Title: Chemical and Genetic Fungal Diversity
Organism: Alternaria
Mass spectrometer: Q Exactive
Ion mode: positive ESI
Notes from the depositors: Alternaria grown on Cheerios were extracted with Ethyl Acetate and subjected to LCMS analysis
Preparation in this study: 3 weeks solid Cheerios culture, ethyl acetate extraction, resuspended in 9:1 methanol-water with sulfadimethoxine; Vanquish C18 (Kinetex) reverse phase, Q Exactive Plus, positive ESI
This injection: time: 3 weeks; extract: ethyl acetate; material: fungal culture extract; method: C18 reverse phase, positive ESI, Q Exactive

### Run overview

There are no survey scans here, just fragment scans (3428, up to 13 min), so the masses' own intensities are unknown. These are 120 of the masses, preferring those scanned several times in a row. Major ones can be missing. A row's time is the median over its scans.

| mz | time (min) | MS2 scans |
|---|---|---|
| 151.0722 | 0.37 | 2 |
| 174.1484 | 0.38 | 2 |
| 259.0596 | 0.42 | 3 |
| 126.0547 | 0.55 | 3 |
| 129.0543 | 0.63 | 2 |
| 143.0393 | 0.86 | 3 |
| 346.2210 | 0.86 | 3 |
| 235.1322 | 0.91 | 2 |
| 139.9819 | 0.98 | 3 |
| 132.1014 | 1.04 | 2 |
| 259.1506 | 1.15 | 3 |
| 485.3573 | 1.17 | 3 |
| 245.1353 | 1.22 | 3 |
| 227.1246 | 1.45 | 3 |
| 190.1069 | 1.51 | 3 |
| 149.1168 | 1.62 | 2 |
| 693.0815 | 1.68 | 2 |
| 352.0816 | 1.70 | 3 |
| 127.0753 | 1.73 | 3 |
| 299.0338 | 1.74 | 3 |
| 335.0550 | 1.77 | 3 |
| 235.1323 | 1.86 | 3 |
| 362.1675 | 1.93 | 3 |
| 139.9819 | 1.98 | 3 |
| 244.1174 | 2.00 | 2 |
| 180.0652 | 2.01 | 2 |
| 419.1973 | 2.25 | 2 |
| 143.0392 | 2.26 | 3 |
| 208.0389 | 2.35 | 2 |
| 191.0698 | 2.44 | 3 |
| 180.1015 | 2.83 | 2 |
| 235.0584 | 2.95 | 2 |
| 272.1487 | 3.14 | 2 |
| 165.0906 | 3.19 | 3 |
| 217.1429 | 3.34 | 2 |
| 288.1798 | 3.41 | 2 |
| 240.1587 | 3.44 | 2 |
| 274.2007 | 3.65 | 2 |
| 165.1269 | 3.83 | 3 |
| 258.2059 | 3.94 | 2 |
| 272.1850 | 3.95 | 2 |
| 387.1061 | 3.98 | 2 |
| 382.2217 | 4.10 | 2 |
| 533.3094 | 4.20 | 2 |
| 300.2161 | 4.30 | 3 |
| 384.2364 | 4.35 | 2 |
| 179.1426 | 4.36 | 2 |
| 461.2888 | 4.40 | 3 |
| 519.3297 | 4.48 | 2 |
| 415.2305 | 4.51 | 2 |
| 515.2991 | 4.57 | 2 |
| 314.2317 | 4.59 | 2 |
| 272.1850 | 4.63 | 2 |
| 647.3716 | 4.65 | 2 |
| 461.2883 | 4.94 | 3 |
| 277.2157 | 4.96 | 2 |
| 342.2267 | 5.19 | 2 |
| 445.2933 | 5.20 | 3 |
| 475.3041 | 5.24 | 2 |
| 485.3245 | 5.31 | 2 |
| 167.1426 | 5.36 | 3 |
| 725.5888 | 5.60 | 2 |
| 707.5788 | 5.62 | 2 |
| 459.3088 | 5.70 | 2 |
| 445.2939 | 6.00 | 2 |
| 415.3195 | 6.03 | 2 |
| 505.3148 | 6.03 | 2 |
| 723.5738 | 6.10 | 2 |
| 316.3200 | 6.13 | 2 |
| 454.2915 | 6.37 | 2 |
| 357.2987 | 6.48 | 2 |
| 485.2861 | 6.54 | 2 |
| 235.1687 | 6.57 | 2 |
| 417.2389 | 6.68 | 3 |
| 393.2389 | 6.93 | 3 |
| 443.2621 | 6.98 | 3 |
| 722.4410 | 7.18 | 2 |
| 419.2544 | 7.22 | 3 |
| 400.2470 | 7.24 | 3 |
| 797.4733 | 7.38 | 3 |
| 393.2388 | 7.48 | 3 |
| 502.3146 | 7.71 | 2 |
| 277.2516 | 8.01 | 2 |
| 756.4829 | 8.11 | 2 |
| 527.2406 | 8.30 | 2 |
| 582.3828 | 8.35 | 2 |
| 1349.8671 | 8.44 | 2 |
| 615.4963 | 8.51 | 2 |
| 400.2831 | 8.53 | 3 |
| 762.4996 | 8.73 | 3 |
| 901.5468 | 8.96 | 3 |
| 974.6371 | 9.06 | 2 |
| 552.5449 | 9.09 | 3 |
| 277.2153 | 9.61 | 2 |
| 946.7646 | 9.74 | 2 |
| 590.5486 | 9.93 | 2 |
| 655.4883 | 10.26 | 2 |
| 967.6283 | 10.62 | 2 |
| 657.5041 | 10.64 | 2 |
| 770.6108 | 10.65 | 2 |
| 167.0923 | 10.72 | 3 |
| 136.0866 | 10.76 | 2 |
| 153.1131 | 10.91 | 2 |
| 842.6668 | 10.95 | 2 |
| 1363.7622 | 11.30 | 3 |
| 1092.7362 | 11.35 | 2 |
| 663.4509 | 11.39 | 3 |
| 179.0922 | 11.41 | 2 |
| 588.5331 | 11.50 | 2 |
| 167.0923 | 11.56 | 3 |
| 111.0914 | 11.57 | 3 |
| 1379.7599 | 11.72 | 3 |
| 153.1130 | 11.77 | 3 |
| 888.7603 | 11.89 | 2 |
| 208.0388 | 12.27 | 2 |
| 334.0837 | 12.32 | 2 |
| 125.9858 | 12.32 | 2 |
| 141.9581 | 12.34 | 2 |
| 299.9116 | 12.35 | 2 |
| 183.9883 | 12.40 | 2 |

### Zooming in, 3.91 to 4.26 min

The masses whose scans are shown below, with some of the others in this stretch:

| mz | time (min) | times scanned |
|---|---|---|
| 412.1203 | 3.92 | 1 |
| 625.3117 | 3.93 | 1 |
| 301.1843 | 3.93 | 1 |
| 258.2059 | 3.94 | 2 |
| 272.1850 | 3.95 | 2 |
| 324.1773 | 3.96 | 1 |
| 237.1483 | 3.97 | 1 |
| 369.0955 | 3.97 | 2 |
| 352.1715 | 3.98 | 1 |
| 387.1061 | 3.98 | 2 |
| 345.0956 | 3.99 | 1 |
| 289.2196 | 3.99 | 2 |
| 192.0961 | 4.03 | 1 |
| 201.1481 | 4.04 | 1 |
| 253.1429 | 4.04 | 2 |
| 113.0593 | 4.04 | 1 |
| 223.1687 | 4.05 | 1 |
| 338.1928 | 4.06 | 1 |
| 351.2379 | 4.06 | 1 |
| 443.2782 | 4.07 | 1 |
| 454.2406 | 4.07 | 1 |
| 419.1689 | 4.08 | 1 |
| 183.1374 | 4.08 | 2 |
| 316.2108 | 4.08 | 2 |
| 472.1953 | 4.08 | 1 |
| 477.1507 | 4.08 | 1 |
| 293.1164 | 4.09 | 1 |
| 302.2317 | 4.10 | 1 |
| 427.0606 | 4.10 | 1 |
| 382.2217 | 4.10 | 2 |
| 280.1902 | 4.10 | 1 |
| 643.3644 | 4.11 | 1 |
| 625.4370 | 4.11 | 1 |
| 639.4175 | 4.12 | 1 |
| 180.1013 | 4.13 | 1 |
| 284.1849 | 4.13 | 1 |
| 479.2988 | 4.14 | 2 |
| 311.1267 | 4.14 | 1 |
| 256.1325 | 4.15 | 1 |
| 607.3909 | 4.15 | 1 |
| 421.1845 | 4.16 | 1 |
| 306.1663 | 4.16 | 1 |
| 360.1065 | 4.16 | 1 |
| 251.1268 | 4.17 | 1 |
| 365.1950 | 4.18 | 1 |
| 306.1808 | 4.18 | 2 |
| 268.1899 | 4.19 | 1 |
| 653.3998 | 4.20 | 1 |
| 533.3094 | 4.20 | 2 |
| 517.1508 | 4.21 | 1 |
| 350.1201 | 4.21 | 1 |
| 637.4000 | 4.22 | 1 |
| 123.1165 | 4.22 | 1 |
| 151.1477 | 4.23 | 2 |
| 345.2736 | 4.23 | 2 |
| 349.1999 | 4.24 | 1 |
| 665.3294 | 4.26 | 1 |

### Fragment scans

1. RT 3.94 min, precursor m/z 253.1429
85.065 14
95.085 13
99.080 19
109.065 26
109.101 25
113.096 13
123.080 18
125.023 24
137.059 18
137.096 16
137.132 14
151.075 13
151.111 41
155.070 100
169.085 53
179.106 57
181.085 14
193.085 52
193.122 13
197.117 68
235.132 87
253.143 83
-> Ion C14H21O4+, likely [M+H]+ of C14H20O4; structure open.
Peaks: m/z 85.065 C5H9O+; m/z 95.085 C7H11+; m/z 99.080 C6H11O+; m/z 109.065 C7H9O+; m/z 109.101 C8H13+; m/z 113.096 C7H13O+; m/z 123.080 C8H11O+; m/z 125.023 C6H5O3+; m/z 137.059 C8H9O2+; m/z 137.096 C9H13O+; m/z 137.132 C10H17+; m/z 151.075 C9H11O2+; m/z 151.111 C10H15O+; m/z 155.070 C8H11O3+; m/z 169.085 C9H13O3+; m/z 179.106 C11H15O2+; m/z 181.085 C10H13O3+; m/z 193.085 C11H13O3+; m/z 193.122 C12H17O2+; m/z 197.117 C11H17O3+; m/z 235.132 C14H19O3+; m/z 253.143 C14H21O4+ precursor

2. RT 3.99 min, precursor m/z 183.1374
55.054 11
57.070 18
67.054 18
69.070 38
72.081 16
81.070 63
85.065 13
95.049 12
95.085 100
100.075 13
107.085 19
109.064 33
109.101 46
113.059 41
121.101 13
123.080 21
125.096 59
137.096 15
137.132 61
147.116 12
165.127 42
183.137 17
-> Composition C11H19O2+; not identified further.
Peaks: m/z 55.054 C4H7+; m/z 57.070 C4H9+; m/z 67.054 C5H7+; m/z 69.070 C5H9+; m/z 81.070 C6H9+; m/z 85.065 C5H9O+; m/z 95.049 C6H7O+; m/z 95.085 C7H11+; m/z 107.085 C8H11+; m/z 109.064 C7H9O+; m/z 109.101 C8H13+; m/z 113.059 C6H9O2+; m/z 123.080 C8H11O+; m/z 125.096 C8H13O+; m/z 137.096 C9H13O+; m/z 137.132 C10H17+; m/z 147.116 C11H15+; m/z 165.127 C11H17O+; m/z 183.137 C11H19O2+ precursor

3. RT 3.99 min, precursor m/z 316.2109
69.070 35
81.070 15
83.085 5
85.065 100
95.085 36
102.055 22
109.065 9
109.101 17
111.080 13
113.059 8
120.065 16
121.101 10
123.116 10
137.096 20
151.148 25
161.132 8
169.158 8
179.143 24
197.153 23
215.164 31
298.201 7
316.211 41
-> Ion C16H30NO5+, likely [M+H]+ of C16H29NO5; structure open.
Peaks: m/z 69.070 C5H9+; m/z 81.070 C6H9+; m/z 83.085 C6H11+; m/z 85.065 C5H9O+; m/z 95.085 C7H11+; m/z 102.055 C4H8NO2+; m/z 109.065 C7H9O+; m/z 109.101 C8H13+; m/z 111.080 C7H11O+; m/z 113.059 C6H9O2+; m/z 120.065 C4H10NO3+; m/z 137.096 C9H13O+; m/z 151.148 C11H19+; m/z 161.132 C12H17+; m/z 169.158 C11H21O+; m/z 179.143 C12H19O+; m/z 197.153 C12H21O2+; m/z 215.164 C12H23O3+; m/z 298.201 C16H28NO4+; m/z 316.211 C16H30NO5+ precursor

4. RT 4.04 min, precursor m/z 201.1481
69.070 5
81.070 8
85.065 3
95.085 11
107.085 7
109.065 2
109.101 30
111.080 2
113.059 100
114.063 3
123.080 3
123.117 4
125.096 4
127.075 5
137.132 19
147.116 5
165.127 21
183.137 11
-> Ion C11H21O3+, likely [M+H]+ of C11H20O3; structure open.
Peaks: m/z 69.070 C5H9+; m/z 81.070 C6H9+; m/z 95.085 C7H11+; m/z 107.085 C8H11+; m/z 109.101 C8H13+; m/z 113.059 C6H9O2+; m/z 127.075 C7H11O2+; m/z 137.132 C10H17+; m/z 147.116 C11H15+; m/z 165.127 C11H17O+; m/z 183.137 C11H19O2+

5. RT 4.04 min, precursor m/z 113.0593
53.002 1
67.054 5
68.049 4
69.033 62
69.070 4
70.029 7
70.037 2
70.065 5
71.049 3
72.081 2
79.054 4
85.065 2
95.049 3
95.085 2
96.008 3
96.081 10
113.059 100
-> Composition C6H9O2+; not identified further.
Peaks: m/z 67.054 C5H7+; m/z 69.033 C4H5O+; m/z 69.070 C5H9+; m/z 71.049 C4H7O+; m/z 95.049 C6H7O+; m/z 113.059 C6H9O2+ precursor
Candidates for C6H10O3 [M+H-H2O]+, with the chance of each: (Hydroxyethyl)methacrylate, C=C(C)C(=O)OCCO 0.39; none of these 0.61

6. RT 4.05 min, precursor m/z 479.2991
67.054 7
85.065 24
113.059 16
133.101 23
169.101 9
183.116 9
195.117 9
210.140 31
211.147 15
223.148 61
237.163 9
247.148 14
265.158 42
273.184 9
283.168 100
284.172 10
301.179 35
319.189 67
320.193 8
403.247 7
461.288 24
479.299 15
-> Ion C27H43O7+, likely [M+H]+ of C27H42O7; structure open.
Peaks: m/z 67.054 C5H7+; m/z 85.065 C5H9O+; m/z 113.059 C6H9O2+; m/z 133.101 C10H13+; m/z 169.101 C13H13+; m/z 183.116 C14H15+; m/z 195.117 C15H15+; m/z 210.140 C16H18+•; m/z 211.147 C16H19+; m/z 223.148 C17H19+; m/z 237.163 C18H21+; m/z 247.148 C19H19+; m/z 273.184 C18H25O2+; m/z 301.179 C19H25O3+; m/z 319.189 C19H27O4+; m/z 403.247 C24H35O5+; m/z 461.288 C27H41O6+; m/z 479.299 C27H43O7+ precursor

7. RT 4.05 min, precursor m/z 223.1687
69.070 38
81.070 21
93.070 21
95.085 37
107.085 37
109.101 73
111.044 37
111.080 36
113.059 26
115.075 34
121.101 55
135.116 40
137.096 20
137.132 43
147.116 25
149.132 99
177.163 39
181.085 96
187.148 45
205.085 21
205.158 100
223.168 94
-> Ion C14H23O2+, likely [M+H]+ of C14H22O2; structure open.
Peaks: m/z 69.070 C5H9+; m/z 81.070 C6H9+; m/z 93.070 C7H9+; m/z 95.085 C7H11+; m/z 107.085 C8H11+; m/z 109.101 C8H13+; m/z 111.044 C6H7O2+; m/z 111.080 C7H11O+; m/z 113.059 C6H9O2+; m/z 115.075 C6H11O2+; m/z 135.116 C10H15+; m/z 137.096 C9H13O+; m/z 137.132 C10H17+; m/z 147.116 C11H15+; m/z 149.132 C11H17+; m/z 177.163 C13H21+; m/z 187.148 C14H19+; m/z 205.158 C14H21O+; m/z 223.168 C14H23O2+ precursor
Candidates for C14H22O2 [M+H]+, with the chance of each: Kobusone, CC1(C)CC2C(=O)CCC3OC3(C)CCC21 0.05; CCC1OC(C(C)=CC(C)C=O)CC=C1C 0.04; CC1C(=O)OC2CC(C)(C3CCC3)CCC21 0.04; none of these 0.87

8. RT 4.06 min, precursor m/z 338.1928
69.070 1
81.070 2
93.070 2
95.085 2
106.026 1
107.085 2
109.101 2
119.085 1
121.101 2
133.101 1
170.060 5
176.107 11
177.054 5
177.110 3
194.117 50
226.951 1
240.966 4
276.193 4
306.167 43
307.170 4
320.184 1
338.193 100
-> Best ion formula, uncertain: C16H29NNaO5+.
Peaks: m/z 95.085 C7H11+; m/z 109.101 C8H13+; m/z 176.107 C11H14NO+; m/z 177.054 C10H9O3+; m/z 194.117 C11H16NO2+; m/z 276.193 C15H27NNaO2+; m/z 306.167 C15H25NNaO4+; m/z 338.193 C16H29NNaO5+ precursor

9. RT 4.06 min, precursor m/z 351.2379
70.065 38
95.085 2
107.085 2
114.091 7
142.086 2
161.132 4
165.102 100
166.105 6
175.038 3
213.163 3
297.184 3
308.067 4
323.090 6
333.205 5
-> Fragments with one fitting formula: 165.102 C9H13N2O+, 114.091 C6H12NO+, 70.065 C4H8N+. Commonly read as 70.065 (proline immonium), though other structures fit. Tentative formulas, best first: C18H31N4O3+ 0.30. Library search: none.

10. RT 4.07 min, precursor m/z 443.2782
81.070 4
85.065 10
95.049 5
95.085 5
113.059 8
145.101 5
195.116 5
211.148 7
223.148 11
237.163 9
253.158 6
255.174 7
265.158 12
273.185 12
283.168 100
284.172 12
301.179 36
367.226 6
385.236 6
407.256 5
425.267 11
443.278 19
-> Appears at about the same time as scan 6, and the two masses fit one molecule, C27H42O7, as [M+H]+ there and [M+H-2H2O]+ here. The ion is then C27H39O5+.
Peaks: m/z 81.070 C6H9+; m/z 85.065 C5H9O+; m/z 95.049 C6H7O+; m/z 95.085 C7H11+; m/z 113.059 C6H9O2+; m/z 145.101 C11H13+; m/z 195.116 C15H15+; m/z 211.148 C16H19+; m/z 223.148 C17H19+; m/z 237.163 C18H21+; m/z 253.158 C18H21O+; m/z 255.174 C18H23O+; m/z 265.158 C19H21O+; m/z 273.185 C18H25O2+; m/z 283.168 C19H23O2+; m/z 301.179 C19H25O3+; m/z 367.226 C24H31O3+; m/z 385.236 C24H33O4+; m/z 407.256 C27H35O3+; m/z 425.267 C27H37O4+; m/z 443.278 C27H39O5+ precursor

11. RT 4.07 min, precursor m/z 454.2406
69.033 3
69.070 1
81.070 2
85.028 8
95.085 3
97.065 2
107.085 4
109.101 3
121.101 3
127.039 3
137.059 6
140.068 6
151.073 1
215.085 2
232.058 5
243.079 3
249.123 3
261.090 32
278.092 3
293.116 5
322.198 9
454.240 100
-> Neutral losses: C5H8O4 to 322.198. Fragments with one fitting formula: 127.039 C6H7O3+, 109.101 C8H13+, 107.085 C8H11+, 97.065 C6H9O+, 95.085 C7H11+, 85.028 C4H5O2+, 69.033 C4H5O+. Formula: undetermined. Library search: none.

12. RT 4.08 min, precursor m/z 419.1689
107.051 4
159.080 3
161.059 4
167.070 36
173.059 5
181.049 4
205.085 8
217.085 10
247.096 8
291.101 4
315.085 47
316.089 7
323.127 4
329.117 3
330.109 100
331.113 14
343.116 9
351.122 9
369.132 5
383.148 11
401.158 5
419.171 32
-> [M+H]+ of C22H26O8; best candidate, uncertain: syringaresinol, COc1cc(C2OCC3C(c4cc(OC)c(O)c(OC)c4)OCC23)cc(OC)c1O.
Peaks: m/z 167.070 C9H11O3+; m/z 173.059 C11H9O2+; m/z 205.085 C12H13O3+; m/z 217.085 C13H13O3+; m/z 247.096 C14H15O4+; m/z 291.101 C19H15O3+; m/z 315.085 C17H15O6+; m/z 323.127 C20H19O4+; m/z 330.109 C18H18O6+•; m/z 343.116 C19H19O6+; m/z 351.122 C21H19O5+; m/z 369.132 C21H21O6+; m/z 383.148 C22H23O6+; m/z 401.158 C22H25O7+; m/z 419.171 C22H27O8+ precursor
Candidates for C22H26O8 [M+H]+, with the chance of each: syringaresinol, COc1cc(C2OCC3C(c4cc(OC)c(O)c(OC)c4)OCC23)cc(OC)c1O 0.67; none of these 0.33

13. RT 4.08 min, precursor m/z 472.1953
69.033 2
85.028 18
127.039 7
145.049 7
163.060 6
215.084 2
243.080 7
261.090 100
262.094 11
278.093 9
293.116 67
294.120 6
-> Ion C25H30NO8+, likely [M+NH4]+ of C25H26O8; structure open.
Peaks: m/z 85.028 C4H5O2+; m/z 127.039 C6H7O3+; m/z 145.049 C6H9O4+; m/z 163.060 C6H11O5+; m/z 243.080 C18H11O+; m/z 261.090 C18H13O2+; m/z 293.116 C19H17O3+
Candidates for C25H26O8 [M+NH4]+, with the chance of each: Methyl-terfestatin A, COc1c(OC2OC(CO)C(O)C(O)C2O)c(-c2ccccc2)cc(O)c1-c1ccccc1 0.10; COc1c(-c2ccccc2)cc(OC2OC(CO)C(O)C(O)C2O)c(-c2ccccc2)c1O (in silico) 0.03; none of these 0.87

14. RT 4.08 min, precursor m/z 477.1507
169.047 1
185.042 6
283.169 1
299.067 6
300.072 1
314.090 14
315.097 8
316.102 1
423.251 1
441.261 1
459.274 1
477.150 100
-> Comes out with scan 13, and together they fit one molecule, C25H26O8, as [M+NH4]+ there and [M+Na]+ here. The ion is then C25H26NaO8+.
Peaks: m/z 185.042 C6H10NaO5+; m/z 299.067 C18H12NaO3+; m/z 314.090 C19H15NaO3+•; m/z 315.097 C19H16NaO3+; m/z 477.150 C25H26NaO8+ precursor
Candidates for C25H26O8 [M+Na]+, with the chance of each: Methyl-terfestatin A, COc1c(OC2OC(CO)C(O)C(O)C2O)c(-c2ccccc2)cc(O)c1-c1ccccc1 0.24; COc1cc(-c2ccccc2)c(OC2OC(CO)C(O)C(O)C2O)c(O)c1-c1ccccc1 0.04; none of these 0.72

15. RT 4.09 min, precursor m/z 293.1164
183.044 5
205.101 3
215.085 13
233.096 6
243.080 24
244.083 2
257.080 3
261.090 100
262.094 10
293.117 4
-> Composition C19H17O3+; not identified further.
Peaks: m/z 183.044 C12H7O2+; m/z 215.085 C17H11+; m/z 233.096 C17H13O+; m/z 243.080 C18H11O+; m/z 261.090 C18H13O2+; m/z 293.117 C19H17O3+ precursor

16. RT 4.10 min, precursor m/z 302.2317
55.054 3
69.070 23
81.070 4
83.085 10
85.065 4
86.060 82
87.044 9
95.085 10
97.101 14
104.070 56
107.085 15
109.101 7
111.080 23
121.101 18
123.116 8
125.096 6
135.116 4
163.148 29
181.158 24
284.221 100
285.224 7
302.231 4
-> Ion C16H32NO4+, likely [M+H]+ of C16H31NO4; structure open.
Peaks: m/z 69.070 C5H9+; m/z 81.070 C6H9+; m/z 83.085 C6H11+; m/z 86.060 C4H8NO+; m/z 87.044 C4H7O2+; m/z 95.085 C7H11+; m/z 97.101 C7H13+; m/z 104.070 C4H10NO2+; m/z 107.085 C8H11+; m/z 109.101 C8H13+; m/z 111.080 C7H11O+; m/z 125.096 C8H13O+; m/z 163.148 C12H19+; m/z 181.158 C12H21O+; m/z 284.221 C16H30NO3+; m/z 302.231 C16H32NO4+ precursor

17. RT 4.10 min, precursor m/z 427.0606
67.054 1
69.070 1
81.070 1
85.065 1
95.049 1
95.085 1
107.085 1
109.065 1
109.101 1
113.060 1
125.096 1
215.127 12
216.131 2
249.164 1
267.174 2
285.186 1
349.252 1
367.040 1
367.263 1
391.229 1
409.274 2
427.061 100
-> Fragments with one fitting formula: 125.096 C8H13O+, 113.060 C6H9O2+, 109.101 C8H13+, 109.065 C7H9O+, 107.085 C8H11+, 95.085 C7H11+, 95.049 C6H7O+, 85.065 C5H9O+, 81.070 C6H9+, 69.070 C5H9+, 67.054 C5H7+. Formula: undetermined. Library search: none.

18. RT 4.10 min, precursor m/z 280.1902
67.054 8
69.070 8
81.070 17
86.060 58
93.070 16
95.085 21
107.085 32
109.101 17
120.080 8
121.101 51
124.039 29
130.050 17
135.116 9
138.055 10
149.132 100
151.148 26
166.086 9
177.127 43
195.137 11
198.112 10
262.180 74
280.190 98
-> Composition C16H26NO3+; not identified further.
Peaks: m/z 67.054 C5H7+; m/z 69.070 C5H9+; m/z 81.070 C6H9+; m/z 86.060 C4H8NO+; m/z 93.070 C7H9+; m/z 95.085 C7H11+; m/z 107.085 C8H11+; m/z 109.101 C8H13+; m/z 120.080 C8H10N+; m/z 124.039 C6H6NO2+; m/z 130.050 C5H8NO3+; m/z 135.116 C10H15+; m/z 138.055 C7H8NO2+; m/z 149.132 C11H17+; m/z 151.148 C11H19+; m/z 166.086 C9H12NO2+; m/z 177.127 C12H17O+; m/z 195.137 C12H19O2+; m/z 198.112 C10H16NO3+; m/z 262.180 C16H24NO2+; m/z 280.190 C16H26NO3+ precursor

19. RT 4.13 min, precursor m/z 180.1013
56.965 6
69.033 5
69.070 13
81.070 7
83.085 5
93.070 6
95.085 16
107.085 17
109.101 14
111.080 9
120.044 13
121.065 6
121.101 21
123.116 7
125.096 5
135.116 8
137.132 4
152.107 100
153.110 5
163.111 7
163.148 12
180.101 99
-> Ion C10H14NO2+, likely [M+H]+ of C10H13NO2; structure open.
Peaks: m/z 69.033 C4H5O+; m/z 69.070 C5H9+; m/z 81.070 C6H9+; m/z 83.085 C6H11+; m/z 93.070 C7H9+; m/z 95.085 C7H11+; m/z 107.085 C8H11+; m/z 109.101 C8H13+; m/z 111.080 C7H11O+; m/z 120.044 C7H6NO+; m/z 121.065 C8H9O+; m/z 125.096 C8H13O+; m/z 152.107 C9H14NO+; m/z 180.101 C10H14NO2+ precursor
Candidates for C10H13NO2 [M+H]+, with the chance of each: fusaric acid, CCCCc1ccc(C(=O)O)nc1 0.47; none of these 0.53

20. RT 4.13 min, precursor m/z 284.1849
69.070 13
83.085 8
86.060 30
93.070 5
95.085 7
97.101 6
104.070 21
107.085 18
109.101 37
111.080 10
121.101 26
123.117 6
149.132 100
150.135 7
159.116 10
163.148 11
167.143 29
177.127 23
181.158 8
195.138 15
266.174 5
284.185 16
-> Composition C15H26NO4+; not identified further.
Peaks: m/z 69.070 C5H9+; m/z 83.085 C6H11+; m/z 86.060 C4H8NO+; m/z 93.070 C7H9+; m/z 95.085 C7H11+; m/z 97.101 C7H13+; m/z 104.070 C4H10NO2+; m/z 107.085 C8H11+; m/z 109.101 C8H13+; m/z 111.080 C7H11O+; m/z 149.132 C11H17+; m/z 159.116 C12H15+; m/z 163.148 C12H19+; m/z 167.143 C11H19O+; m/z 177.127 C12H17O+; m/z 181.158 C12H21O+; m/z 195.138 C12H19O2+; m/z 266.174 C15H24NO3+; m/z 284.185 C15H26NO4+ precursor

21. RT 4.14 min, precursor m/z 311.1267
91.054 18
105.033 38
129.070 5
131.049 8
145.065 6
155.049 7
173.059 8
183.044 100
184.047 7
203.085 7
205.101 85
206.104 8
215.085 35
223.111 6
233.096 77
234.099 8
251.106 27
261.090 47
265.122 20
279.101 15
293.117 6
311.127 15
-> Composition C19H19O4+; not identified further.
Peaks: m/z 91.054 C7H7+; m/z 105.033 C7H5O+; m/z 129.070 C10H9+; m/z 131.049 C9H7O+; m/z 145.065 C10H9O+; m/z 155.049 C11H7O+; m/z 173.059 C11H9O2+; m/z 183.044 C12H7O2+; m/z 203.085 C16H11+; m/z 205.101 C16H13+; m/z 215.085 C17H11+; m/z 223.111 C16H15O+; m/z 233.096 C17H13O+; m/z 251.106 C17H15O2+; m/z 261.090 C18H13O2+; m/z 265.122 C18H17O2+; m/z 279.101 C18H15O3+; m/z 293.117 C19H17O3+; m/z 311.127 C19H19O4+ precursor

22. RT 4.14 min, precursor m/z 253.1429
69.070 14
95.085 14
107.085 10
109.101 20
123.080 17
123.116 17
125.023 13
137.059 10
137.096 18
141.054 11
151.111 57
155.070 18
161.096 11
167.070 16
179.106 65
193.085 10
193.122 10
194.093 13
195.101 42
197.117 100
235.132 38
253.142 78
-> Ion C14H21O4+, likely [M+H]+ of C14H20O4; structure open.
Peaks: m/z 69.070 C5H9+; m/z 95.085 C7H11+; m/z 107.085 C8H11+; m/z 109.101 C8H13+; m/z 123.080 C8H11O+; m/z 125.023 C6H5O3+; m/z 137.059 C8H9O2+; m/z 137.096 C9H13O+; m/z 141.054 C7H9O3+; m/z 151.111 C10H15O+; m/z 155.070 C8H11O3+; m/z 161.096 C11H13O+; m/z 167.070 C9H11O3+; m/z 179.106 C11H15O2+; m/z 193.085 C11H13O3+; m/z 193.122 C12H17O2+; m/z 194.093 C11H14O3+•; m/z 195.101 C11H15O3+; m/z 197.117 C11H17O3+; m/z 235.132 C14H19O3+; m/z 253.142 C14H21O4+ precursor

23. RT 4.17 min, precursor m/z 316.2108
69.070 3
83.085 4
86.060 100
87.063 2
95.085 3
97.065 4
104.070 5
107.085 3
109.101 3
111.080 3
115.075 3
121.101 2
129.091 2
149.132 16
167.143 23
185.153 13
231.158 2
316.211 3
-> Ion C16H30NO5+, likely [M+H]+ of C16H29NO5; structure open. Class: Carboxylic acids and derivatives.
Peaks: m/z 86.060 C4H8NO+; m/z 97.065 C6H9O+; m/z 104.070 C4H10NO2+; m/z 149.132 C11H17+; m/z 167.143 C11H19O+; m/z 185.153 C11H21O2+; m/z 316.211 C16H30NO5+ precursor
Candidates for C16H29NO5 [M+H]+, with the chance of each: O=C(O)CCCCCCCCCCC(=O)NCCCC(=O)O (in silico) 0.11; none of these 0.89

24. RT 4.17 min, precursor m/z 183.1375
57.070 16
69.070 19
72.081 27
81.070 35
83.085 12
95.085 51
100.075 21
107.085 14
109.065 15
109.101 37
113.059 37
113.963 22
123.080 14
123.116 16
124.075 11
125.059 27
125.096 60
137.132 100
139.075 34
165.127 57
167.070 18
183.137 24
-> Appears at about the same time as scan 4, and the two masses fit one molecule, C11H20O3, as [M+H]+ there and [M+H-H2O]+ here. So this ion is probably C11H19O2+.
Peaks: m/z 57.070 C4H9+; m/z 69.070 C5H9+; m/z 81.070 C6H9+; m/z 83.085 C6H11+; m/z 95.085 C7H11+; m/z 107.085 C8H11+; m/z 109.065 C7H9O+; m/z 109.101 C8H13+; m/z 113.059 C6H9O2+; m/z 123.080 C8H11O+; m/z 125.059 C7H9O2+; m/z 125.096 C8H13O+; m/z 137.132 C10H17+; m/z 139.075 C8H11O2+; m/z 165.127 C11H17O+; m/z 183.137 C11H19O2+ precursor

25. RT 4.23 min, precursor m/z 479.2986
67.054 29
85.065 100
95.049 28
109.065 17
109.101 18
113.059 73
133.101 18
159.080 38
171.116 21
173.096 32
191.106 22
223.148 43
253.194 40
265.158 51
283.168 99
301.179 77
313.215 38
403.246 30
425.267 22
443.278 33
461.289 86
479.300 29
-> Composition C27H43O7+; not identified further. Class: Steroids and steroid derivatives.
Peaks: m/z 67.054 C5H7+; m/z 85.065 C5H9O+; m/z 95.049 C6H7O+; m/z 109.065 C7H9O+; m/z 109.101 C8H13+; m/z 113.059 C6H9O2+; m/z 133.101 C10H13+; m/z 159.080 C11H11O+; m/z 171.116 C13H15+; m/z 173.096 C12H13O+; m/z 191.106 C12H15O2+; m/z 223.148 C17H19+; m/z 253.194 C19H25+; m/z 301.179 C19H25O3+; m/z 313.215 C21H29O2+; m/z 403.246 C24H35O5+; m/z 425.267 C27H37O4+; m/z 443.278 C27H39O5+; m/z 461.289 C27H41O6+; m/z 479.300 C27H43O7+ precursor

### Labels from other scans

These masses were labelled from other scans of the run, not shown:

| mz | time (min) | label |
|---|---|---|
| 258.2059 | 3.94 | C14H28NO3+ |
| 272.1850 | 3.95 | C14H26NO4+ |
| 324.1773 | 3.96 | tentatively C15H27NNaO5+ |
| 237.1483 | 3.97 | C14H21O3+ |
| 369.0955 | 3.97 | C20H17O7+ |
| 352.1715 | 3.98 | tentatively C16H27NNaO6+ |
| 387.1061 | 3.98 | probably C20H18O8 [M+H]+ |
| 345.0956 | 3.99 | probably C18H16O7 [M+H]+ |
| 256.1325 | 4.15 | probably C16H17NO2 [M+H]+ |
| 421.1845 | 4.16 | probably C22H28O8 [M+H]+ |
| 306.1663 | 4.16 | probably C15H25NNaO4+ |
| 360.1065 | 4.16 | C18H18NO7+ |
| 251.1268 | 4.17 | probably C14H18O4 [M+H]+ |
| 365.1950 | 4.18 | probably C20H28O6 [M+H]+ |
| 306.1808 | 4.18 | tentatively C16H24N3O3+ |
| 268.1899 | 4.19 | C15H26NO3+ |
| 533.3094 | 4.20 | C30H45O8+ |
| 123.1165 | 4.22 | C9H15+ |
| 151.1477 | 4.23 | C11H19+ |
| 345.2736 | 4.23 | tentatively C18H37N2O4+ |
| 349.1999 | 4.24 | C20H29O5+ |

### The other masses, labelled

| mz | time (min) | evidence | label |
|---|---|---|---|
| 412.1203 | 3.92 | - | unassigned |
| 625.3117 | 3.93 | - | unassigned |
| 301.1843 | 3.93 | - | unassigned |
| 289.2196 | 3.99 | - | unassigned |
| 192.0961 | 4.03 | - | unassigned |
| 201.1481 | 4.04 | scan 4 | probably C11H20O3 [M+H]+ |
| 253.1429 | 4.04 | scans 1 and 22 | probably C14H20O4 [M+H]+ |
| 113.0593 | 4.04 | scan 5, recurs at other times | C6H9O2+ (perhaps background, or a peak's tail) |
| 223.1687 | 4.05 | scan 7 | probably C14H22O2 [M+H]+ |
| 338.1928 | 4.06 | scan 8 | tentatively C16H29NNaO5+ |
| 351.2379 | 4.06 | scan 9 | unassigned |
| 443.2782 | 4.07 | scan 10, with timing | probably [M+H-2H2O]+ of the molecule that gives 479.2988 (C27H42O7) |
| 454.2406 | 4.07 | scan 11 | unassigned |
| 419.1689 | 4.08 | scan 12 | tentatively syringaresinol, C22H26O8 [M+H]+ |
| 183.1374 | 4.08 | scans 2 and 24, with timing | probably [M+H-H2O]+ of the molecule that gives 201.1481 (C11H20O3) |
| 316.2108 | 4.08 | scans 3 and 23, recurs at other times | probably C16H29NO5 [M+H]+ (perhaps background, or a peak's tail) |
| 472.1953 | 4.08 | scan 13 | probably C25H26O8 [M+NH4]+ |
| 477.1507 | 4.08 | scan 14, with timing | probably [M+Na]+ of the molecule that gives 472.1953 (C25H26O8) |
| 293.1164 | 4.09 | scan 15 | C19H17O3+ |
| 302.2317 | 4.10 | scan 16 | probably C16H31NO4 [M+H]+ |
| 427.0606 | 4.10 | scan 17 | unassigned |
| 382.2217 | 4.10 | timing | probably [M+NH4]+ of the molecule that gives 365.1950 (C20H28O6) |
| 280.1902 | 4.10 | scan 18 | C16H26NO3+ |
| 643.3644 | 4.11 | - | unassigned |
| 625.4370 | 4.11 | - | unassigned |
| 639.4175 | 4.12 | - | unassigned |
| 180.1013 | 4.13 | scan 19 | probably C10H13NO2 [M+H]+ |
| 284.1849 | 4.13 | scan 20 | C15H26NO4+ |
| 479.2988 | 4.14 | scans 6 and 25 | probably C27H42O7 [M+H]+ |
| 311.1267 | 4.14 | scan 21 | C19H19O4+ |
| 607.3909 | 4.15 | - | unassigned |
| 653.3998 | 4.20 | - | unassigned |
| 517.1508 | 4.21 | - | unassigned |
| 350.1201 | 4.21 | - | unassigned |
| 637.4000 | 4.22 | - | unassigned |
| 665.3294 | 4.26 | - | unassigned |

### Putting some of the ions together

- At 4.04 min, 2 masses probably come from one molecule, C11H20O3: 201.1481 [M+H]+ and 183.1374 [M+H-H2O]+.
- At 4.08 min, 2 masses probably come from one molecule, C25H26O8: 472.1953 [M+NH4]+ and 477.1507 [M+Na]+.
- At 4.14 min, 2 masses probably come from one molecule, C27H42O7: 479.2988 [M+H]+ and 443.2782 [M+H-2H2O]+.
- At 4.18 min, 2 masses probably come from one molecule, C20H28O6: 365.1950 [M+H]+ and 382.2217 [M+NH4]+.